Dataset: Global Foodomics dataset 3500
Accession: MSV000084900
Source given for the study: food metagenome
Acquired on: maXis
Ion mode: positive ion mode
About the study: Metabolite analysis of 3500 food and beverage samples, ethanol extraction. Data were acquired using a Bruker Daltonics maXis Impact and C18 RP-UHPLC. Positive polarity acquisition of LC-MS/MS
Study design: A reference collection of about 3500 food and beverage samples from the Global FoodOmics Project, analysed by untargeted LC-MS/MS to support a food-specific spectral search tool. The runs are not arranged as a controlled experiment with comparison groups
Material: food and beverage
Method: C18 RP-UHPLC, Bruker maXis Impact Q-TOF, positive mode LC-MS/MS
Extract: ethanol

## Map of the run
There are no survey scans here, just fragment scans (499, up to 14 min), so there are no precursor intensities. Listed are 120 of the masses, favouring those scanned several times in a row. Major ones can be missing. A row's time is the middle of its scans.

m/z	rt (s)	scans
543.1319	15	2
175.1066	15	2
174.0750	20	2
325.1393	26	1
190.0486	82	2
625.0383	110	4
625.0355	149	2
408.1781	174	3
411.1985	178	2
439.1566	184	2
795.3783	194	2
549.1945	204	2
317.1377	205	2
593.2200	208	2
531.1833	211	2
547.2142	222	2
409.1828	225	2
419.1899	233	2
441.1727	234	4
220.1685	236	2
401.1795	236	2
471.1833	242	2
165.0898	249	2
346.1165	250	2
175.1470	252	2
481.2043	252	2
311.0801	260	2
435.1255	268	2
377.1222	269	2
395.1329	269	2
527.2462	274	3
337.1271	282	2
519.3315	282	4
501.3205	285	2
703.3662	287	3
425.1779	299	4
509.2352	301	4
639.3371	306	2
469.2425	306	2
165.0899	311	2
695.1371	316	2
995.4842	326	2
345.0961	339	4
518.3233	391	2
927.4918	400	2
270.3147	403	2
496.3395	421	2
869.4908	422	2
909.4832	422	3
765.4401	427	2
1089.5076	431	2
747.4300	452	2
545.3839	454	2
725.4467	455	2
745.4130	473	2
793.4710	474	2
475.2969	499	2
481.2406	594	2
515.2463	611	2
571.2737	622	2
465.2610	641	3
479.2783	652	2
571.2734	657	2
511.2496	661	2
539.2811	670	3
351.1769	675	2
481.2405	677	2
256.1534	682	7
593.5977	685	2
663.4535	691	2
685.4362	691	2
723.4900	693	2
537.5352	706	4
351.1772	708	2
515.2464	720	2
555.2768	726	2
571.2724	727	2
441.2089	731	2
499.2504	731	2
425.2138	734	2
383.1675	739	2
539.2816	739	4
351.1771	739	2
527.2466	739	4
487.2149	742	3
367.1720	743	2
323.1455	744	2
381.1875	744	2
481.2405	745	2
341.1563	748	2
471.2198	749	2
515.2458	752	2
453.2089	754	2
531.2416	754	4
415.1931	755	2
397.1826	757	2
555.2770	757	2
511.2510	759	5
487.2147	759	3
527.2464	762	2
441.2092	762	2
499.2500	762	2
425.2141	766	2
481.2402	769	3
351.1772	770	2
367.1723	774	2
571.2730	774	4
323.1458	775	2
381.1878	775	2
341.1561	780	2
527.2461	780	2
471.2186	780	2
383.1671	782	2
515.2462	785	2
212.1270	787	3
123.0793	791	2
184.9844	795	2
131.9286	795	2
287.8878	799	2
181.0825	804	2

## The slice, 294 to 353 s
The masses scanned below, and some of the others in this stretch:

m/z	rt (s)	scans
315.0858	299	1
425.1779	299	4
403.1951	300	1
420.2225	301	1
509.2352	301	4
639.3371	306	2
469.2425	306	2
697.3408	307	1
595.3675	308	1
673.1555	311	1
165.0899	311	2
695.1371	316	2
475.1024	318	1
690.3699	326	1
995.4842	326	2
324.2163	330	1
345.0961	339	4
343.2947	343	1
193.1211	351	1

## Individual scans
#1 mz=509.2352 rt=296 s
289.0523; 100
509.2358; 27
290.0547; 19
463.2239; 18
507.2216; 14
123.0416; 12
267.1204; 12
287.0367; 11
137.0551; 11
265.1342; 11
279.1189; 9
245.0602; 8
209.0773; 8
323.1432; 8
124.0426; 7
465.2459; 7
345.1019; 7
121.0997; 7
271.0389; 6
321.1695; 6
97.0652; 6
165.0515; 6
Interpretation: Mass differences fit CH2O2 to 463.2239. Likely formula C24H38O10 ([M+Na]+, ion C24H38NaO10+). A better scan would help confirm this.

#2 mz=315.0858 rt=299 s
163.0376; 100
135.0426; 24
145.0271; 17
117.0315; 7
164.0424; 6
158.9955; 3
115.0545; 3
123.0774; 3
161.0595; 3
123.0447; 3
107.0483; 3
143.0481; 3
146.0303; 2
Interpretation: Assigned ions: 163.0376 C9H7O3+, 145.0271 C9H5O2+, 135.0426 C8H7O2+, 117.0315 C8H5O+. Likely formula C17H14O6 ([M+H]+, ion C17H15O6+).
Structure candidates for C17H14O6 [M+H]+, most likely first:
3,4-Dihydroxycinnamoyl-(Z)-2-(3,4-dihydroxyphenyl)ethenol, O=C(C=Cc1ccc(O)c(O)c1)OC=Cc1ccc(O)c(O)c1 (27%)
O=C(C=Cc1ccc(O)c(O)c1)Cc1ccc(O)cc1C(=O)O (6%)
O=C(C=Cc1ccc(O)c(O)c1)OC=Cc1cc(O)cc(O)c1 (4%)
not listed (63%)

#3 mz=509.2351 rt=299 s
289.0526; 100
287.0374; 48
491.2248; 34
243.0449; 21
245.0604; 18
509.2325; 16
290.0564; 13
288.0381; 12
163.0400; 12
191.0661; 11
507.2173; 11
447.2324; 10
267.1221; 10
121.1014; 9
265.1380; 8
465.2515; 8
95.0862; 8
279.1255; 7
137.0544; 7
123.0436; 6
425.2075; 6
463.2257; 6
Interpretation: Mass differences fit H2O to 491.2248. Likely formula C24H38O10 ([M+Na]+, ion C24H38NaO10+). A better scan would help confirm this.

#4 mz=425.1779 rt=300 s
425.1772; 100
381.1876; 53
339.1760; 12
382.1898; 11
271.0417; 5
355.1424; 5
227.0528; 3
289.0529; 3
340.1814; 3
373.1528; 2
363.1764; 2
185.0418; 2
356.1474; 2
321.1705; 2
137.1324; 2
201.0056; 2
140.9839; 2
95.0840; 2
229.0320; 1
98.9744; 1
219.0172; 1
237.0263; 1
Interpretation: Assigned ions: 381.1876 C18H30NaO7+, 363.1764 C18H28NaO6+. Likely formula C19H30O9 ([M+Na]+, ion C19H30NaO9+). Class: Prenol lipids.
Structure candidates for C19H30O9 [M+Na]+, most likely first:
C=CC(C)(CCC=C(C)C)OC1OC(COC(=O)CC(=O)O)C(O)C(O)C1O (13%)
CC(C)=CCCC(C)=CCOC1OC(COC(=O)CC(=O)O)C(O)C(O)C1O (12%)
not listed (75%)

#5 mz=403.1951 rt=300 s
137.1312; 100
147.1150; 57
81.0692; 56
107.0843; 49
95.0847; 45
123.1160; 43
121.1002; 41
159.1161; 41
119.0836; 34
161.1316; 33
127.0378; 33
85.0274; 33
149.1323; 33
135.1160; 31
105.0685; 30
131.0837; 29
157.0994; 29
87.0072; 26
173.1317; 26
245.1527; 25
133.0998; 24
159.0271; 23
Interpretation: Elutes with scan 4, and together they fit one molecule, C19H30O9, as [M+Na]+ there and [M+H]+ here. So this ion is probably C19H31O9+.

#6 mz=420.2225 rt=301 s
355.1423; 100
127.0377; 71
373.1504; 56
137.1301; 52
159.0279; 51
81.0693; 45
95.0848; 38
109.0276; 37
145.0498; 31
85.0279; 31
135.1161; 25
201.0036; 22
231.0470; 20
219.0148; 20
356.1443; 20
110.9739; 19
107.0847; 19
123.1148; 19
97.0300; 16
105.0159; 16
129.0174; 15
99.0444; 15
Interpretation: Comes out with scan 4, and the two masses fit one molecule, C19H30O9, as [M+Na]+ there and [M+NH4]+ here. That would make the ion C19H34NO9+.

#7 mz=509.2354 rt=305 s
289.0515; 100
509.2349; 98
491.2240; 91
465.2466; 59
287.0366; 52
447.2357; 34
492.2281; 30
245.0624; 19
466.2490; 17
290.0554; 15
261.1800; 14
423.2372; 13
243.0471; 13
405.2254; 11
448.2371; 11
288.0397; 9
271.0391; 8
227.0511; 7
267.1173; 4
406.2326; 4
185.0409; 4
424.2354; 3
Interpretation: Fragment formulas: 491.2240 C24H36NaO9+, 465.2466 C23H38NaO8+. Likely formula C24H38O10 ([M+Na]+, ion C24H38NaO10+).

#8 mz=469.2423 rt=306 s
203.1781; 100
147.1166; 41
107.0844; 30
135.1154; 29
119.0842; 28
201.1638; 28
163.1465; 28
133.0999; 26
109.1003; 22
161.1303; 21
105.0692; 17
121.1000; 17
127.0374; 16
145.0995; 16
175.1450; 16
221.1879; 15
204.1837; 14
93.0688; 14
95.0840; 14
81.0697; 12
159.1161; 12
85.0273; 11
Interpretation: Fragments: 203.1781 C15H23+, 201.1638 C15H21+, 147.1166 C11H15+, 135.1154 C10H15+, 119.0842 C9H11+, 107.0844 C8H11+. Composition C24H37O9+; not identified further.

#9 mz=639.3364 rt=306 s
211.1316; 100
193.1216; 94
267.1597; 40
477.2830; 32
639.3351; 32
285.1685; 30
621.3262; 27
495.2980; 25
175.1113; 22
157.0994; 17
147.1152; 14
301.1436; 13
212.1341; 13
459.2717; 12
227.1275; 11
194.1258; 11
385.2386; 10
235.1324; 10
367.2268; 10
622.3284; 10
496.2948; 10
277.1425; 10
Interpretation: Mass differences fit H2O to 621.3262, C6H10O5 to 477.2830, C6H12O6 to 459.2717. Formula candidates: C31H52NaO12+, score 0.30. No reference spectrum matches.

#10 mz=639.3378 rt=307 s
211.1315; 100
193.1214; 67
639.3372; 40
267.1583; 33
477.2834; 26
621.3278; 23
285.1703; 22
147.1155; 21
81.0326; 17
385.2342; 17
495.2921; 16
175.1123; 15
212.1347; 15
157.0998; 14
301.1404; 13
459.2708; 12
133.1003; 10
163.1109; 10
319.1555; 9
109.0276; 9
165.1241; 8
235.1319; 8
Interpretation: Mass differences fit H2O to 621.3278. Formula candidates: C37H46F3N2O4+, score 0.80; C37H48N2NaO6+, score 0.10. The first would be C37H45F3N2O4 as [M+H]+. Assuming C37H46F3N2O4+: fragments: 621.3278 C37H44F3N2O3+, 267.1583 C15H23O4+. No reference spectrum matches.

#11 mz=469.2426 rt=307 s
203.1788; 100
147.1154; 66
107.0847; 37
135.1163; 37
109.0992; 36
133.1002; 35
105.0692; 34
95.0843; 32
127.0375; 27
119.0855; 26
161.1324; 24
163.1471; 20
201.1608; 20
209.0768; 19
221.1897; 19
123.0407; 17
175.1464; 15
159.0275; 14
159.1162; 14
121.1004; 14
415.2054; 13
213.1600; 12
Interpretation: Mass differences fit 3 H2O to 415.2054. Composition C24H37O9+; not identified further. A better scan would help confirm this.

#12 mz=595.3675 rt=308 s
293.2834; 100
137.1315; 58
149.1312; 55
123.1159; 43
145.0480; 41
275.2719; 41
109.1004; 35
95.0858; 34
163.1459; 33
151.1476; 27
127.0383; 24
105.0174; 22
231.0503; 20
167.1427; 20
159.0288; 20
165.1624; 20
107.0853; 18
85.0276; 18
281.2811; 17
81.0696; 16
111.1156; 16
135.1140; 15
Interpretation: Fragments: 293.2834 C20H37O+, 149.1312 C11H17+, 137.1315 C10H17+, 123.1159 C9H15+. Tentative composition C29H55O12+.

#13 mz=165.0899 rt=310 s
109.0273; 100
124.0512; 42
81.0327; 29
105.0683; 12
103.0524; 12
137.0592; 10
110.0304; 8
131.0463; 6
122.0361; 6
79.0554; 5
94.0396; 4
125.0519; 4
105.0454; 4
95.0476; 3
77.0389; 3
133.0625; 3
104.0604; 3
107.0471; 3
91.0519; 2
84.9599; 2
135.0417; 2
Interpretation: Mass differences fit C4H8 to 109.0273, C2H4O2 to 105.0683. Assigned product ions: 109.0273 C6H5O2+, 81.0327 C5H5O+. Composition C10H13O2+; not identified further. Class: Phenols.

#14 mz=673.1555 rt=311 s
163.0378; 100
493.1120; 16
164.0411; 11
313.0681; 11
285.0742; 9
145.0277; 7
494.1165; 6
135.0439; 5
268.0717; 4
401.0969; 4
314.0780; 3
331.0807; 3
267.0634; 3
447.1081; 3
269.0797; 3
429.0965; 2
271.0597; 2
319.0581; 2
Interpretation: Fragments: 493.1120 C26H21O10+, 163.0378 C9H7O3+. Likely formula C35H28O14 ([M+H]+, ion C35H29O14+).
Structure candidates for C35H28O14 [M+H]+, most likely first:
O=C(C=Cc1ccc(O)c(O)c1)OC(Cc1ccc(O)c2c1C(C(=O)OC=Cc1ccc(O)c(O)c1)C(c1ccc(O)c(O)c1)O2)C(=O)O (in silico) (11%)
not listed (89%)

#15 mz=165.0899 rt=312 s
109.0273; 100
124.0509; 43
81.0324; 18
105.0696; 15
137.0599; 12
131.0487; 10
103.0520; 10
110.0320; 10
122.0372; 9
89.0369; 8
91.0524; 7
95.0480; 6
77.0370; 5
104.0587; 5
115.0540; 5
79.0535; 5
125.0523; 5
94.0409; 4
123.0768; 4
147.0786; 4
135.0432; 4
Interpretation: Mass differences fit C4H8 to 109.0273, C2H4O2 to 105.0696. Assigned product ions: 131.0487 C9H7O+, 109.0273 C6H5O2+, 105.0696 C8H9+, 103.0520 C8H7+, 89.0369 C7H5+, 81.0324 C5H5O+. Composition C10H13O2+; not identified further. Class: Phenols.

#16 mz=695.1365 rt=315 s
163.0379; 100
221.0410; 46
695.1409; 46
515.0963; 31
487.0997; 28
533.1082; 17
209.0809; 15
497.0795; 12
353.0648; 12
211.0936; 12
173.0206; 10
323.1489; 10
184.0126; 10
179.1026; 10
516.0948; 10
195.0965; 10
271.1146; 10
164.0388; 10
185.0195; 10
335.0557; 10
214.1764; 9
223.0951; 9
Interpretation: Likely formula C35H28O14 ([M+Na]+, ion C35H28NaO14+). This ion alone may not settle the call.

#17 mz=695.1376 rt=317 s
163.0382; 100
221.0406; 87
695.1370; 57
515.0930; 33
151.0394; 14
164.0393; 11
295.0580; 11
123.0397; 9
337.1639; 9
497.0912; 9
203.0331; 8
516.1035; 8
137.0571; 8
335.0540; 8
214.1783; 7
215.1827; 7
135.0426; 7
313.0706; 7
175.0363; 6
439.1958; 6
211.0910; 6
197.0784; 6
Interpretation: Tentative composition C35H28NaO14+. This ion alone may not settle the call.

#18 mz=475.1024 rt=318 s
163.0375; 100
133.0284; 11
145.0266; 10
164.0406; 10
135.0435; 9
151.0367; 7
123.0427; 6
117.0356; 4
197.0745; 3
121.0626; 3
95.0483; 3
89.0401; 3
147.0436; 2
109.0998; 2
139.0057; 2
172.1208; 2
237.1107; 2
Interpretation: Peaks explained: 163.0375 C9H7O3+, 145.0266 C9H5O2+, 135.0435 C8H7O2+, 133.0284 C8H5O2+. Tentative composition C26H19O9+.

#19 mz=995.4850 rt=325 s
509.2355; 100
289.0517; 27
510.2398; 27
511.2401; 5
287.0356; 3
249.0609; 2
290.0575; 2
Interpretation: Tentative composition C48H76NaO20+. A better scan would help confirm this.

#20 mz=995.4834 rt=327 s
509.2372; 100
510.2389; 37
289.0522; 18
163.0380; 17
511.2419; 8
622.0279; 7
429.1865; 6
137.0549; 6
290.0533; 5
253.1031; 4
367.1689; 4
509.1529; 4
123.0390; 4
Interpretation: Tentative composition C48H76NaO20+. A better scan would help confirm this.

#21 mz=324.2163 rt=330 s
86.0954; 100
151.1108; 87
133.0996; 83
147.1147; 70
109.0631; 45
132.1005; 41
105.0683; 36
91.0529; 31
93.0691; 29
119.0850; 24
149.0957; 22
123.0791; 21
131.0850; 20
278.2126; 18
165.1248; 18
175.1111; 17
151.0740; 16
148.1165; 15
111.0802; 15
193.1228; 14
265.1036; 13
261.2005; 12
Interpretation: Assigned ions: 151.1108 C10H15O+, 147.1147 C11H15+, 133.0996 C10H13+, 86.0954 C5H12N+. C18H29NO4, [M+H]+: JA-L-Ile or an isomer (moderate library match). CCC=CCC1C(=O)CCC1CC(=O)NC(C(=O)O)C(C)CC. Class: Organic acids and derivatives / Carboxylic acids and derivatives.

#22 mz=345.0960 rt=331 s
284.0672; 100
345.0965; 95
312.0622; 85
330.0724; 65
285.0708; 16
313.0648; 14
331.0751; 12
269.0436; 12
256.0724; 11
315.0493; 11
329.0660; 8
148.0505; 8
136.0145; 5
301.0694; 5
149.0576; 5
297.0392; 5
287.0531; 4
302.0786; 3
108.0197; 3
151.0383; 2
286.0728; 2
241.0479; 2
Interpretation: Likely formula C18H16O7 ([M+H]+, ion C18H17O7+). Class: Flavonoids.
Structure candidates for C18H16O7 [M+H]+, most likely first:
Cirsilineol, COc1cc(-c2cc(=O)c3c(O)c(OC)c(OC)cc3o2)ccc1O (50%)
Eupatorin, COc1ccc(-c2cc(=O)c3c(O)c(OC)c(OC)cc3o2)cc1O (31%)
not listed (19%)

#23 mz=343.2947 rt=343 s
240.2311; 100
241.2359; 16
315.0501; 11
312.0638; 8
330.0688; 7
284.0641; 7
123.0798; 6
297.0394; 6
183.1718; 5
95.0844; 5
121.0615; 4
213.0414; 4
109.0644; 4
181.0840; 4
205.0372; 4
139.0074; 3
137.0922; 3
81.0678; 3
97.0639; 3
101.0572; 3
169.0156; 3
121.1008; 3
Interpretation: Assigned product ions: 240.2311 C15H30NO+, 123.0798 C8H11O+. Composition C19H39N2O3+; not identified further. Class: Carboxylic acids and derivatives.

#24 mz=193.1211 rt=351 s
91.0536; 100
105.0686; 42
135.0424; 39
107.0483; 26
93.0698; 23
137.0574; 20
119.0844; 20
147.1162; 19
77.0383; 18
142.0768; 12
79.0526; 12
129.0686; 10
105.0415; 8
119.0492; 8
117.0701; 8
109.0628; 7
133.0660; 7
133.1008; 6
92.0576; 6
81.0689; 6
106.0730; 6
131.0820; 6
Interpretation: Mass differences fit CH2O2 to 147.1162. Assigned ions: 135.0424 C8H7O2+, 119.0844 C9H11+, 107.0483 C7H7O+, 105.0686 C8H9+, 93.0698 C7H9+, 91.0536 C7H7+. Tentatively Senkyunolide A, CCCCC1OC(=O)C2=C1CCC=C2 (C12H16O2, [M+H]+).
Structure candidates for C12H16O2 [M+H]+, most likely first:
Senkyunolide A, CCCCC1OC(=O)C2=C1CCC=C2 (55%)
3-butan-2-yl-4,5-dihydro-3H-2-benzofuran-1-one, CCC(C)C1OC(=O)C2=C1CCC=C2 (5%)
not listed (40%)

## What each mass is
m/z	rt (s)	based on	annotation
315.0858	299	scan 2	probably C17H14O6 [M+H]+
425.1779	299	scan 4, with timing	probably [M+Na]+ of the molecule that gives 403.1951 (C19H30O9)
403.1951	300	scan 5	probably C19H30O9 [M+H]+
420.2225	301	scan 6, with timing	probably [M+NH4]+ of the molecule that gives 403.1951 (C19H30O9)
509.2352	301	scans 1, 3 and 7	probably C24H38O10 [M+Na]+
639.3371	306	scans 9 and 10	unknown
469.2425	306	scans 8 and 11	C24H37O9+
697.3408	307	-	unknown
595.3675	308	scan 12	tentatively C29H55O12+
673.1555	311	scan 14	probably C35H28O14 [M+H]+
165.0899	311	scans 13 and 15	C10H13O2+
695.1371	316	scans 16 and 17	probably C35H28O14 [M+Na]+
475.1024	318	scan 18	tentatively C26H19O9+
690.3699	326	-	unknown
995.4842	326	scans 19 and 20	tentatively C48H76NaO20+
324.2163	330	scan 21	tentatively JA-L-Ile or an isomer, C18H29NO4 [M+H]+
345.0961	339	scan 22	probably C18H16O7 [M+H]+
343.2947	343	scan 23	C19H39N2O3+
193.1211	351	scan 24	tentatively Senkyunolide A, C12H16O2 [M+H]+

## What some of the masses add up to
- At 300 s, 3 masses probably come from one molecule, C19H30O9: 403.1951 [M+H]+, 425.1779 [M+Na]+ and 420.2225 [M+NH4]+.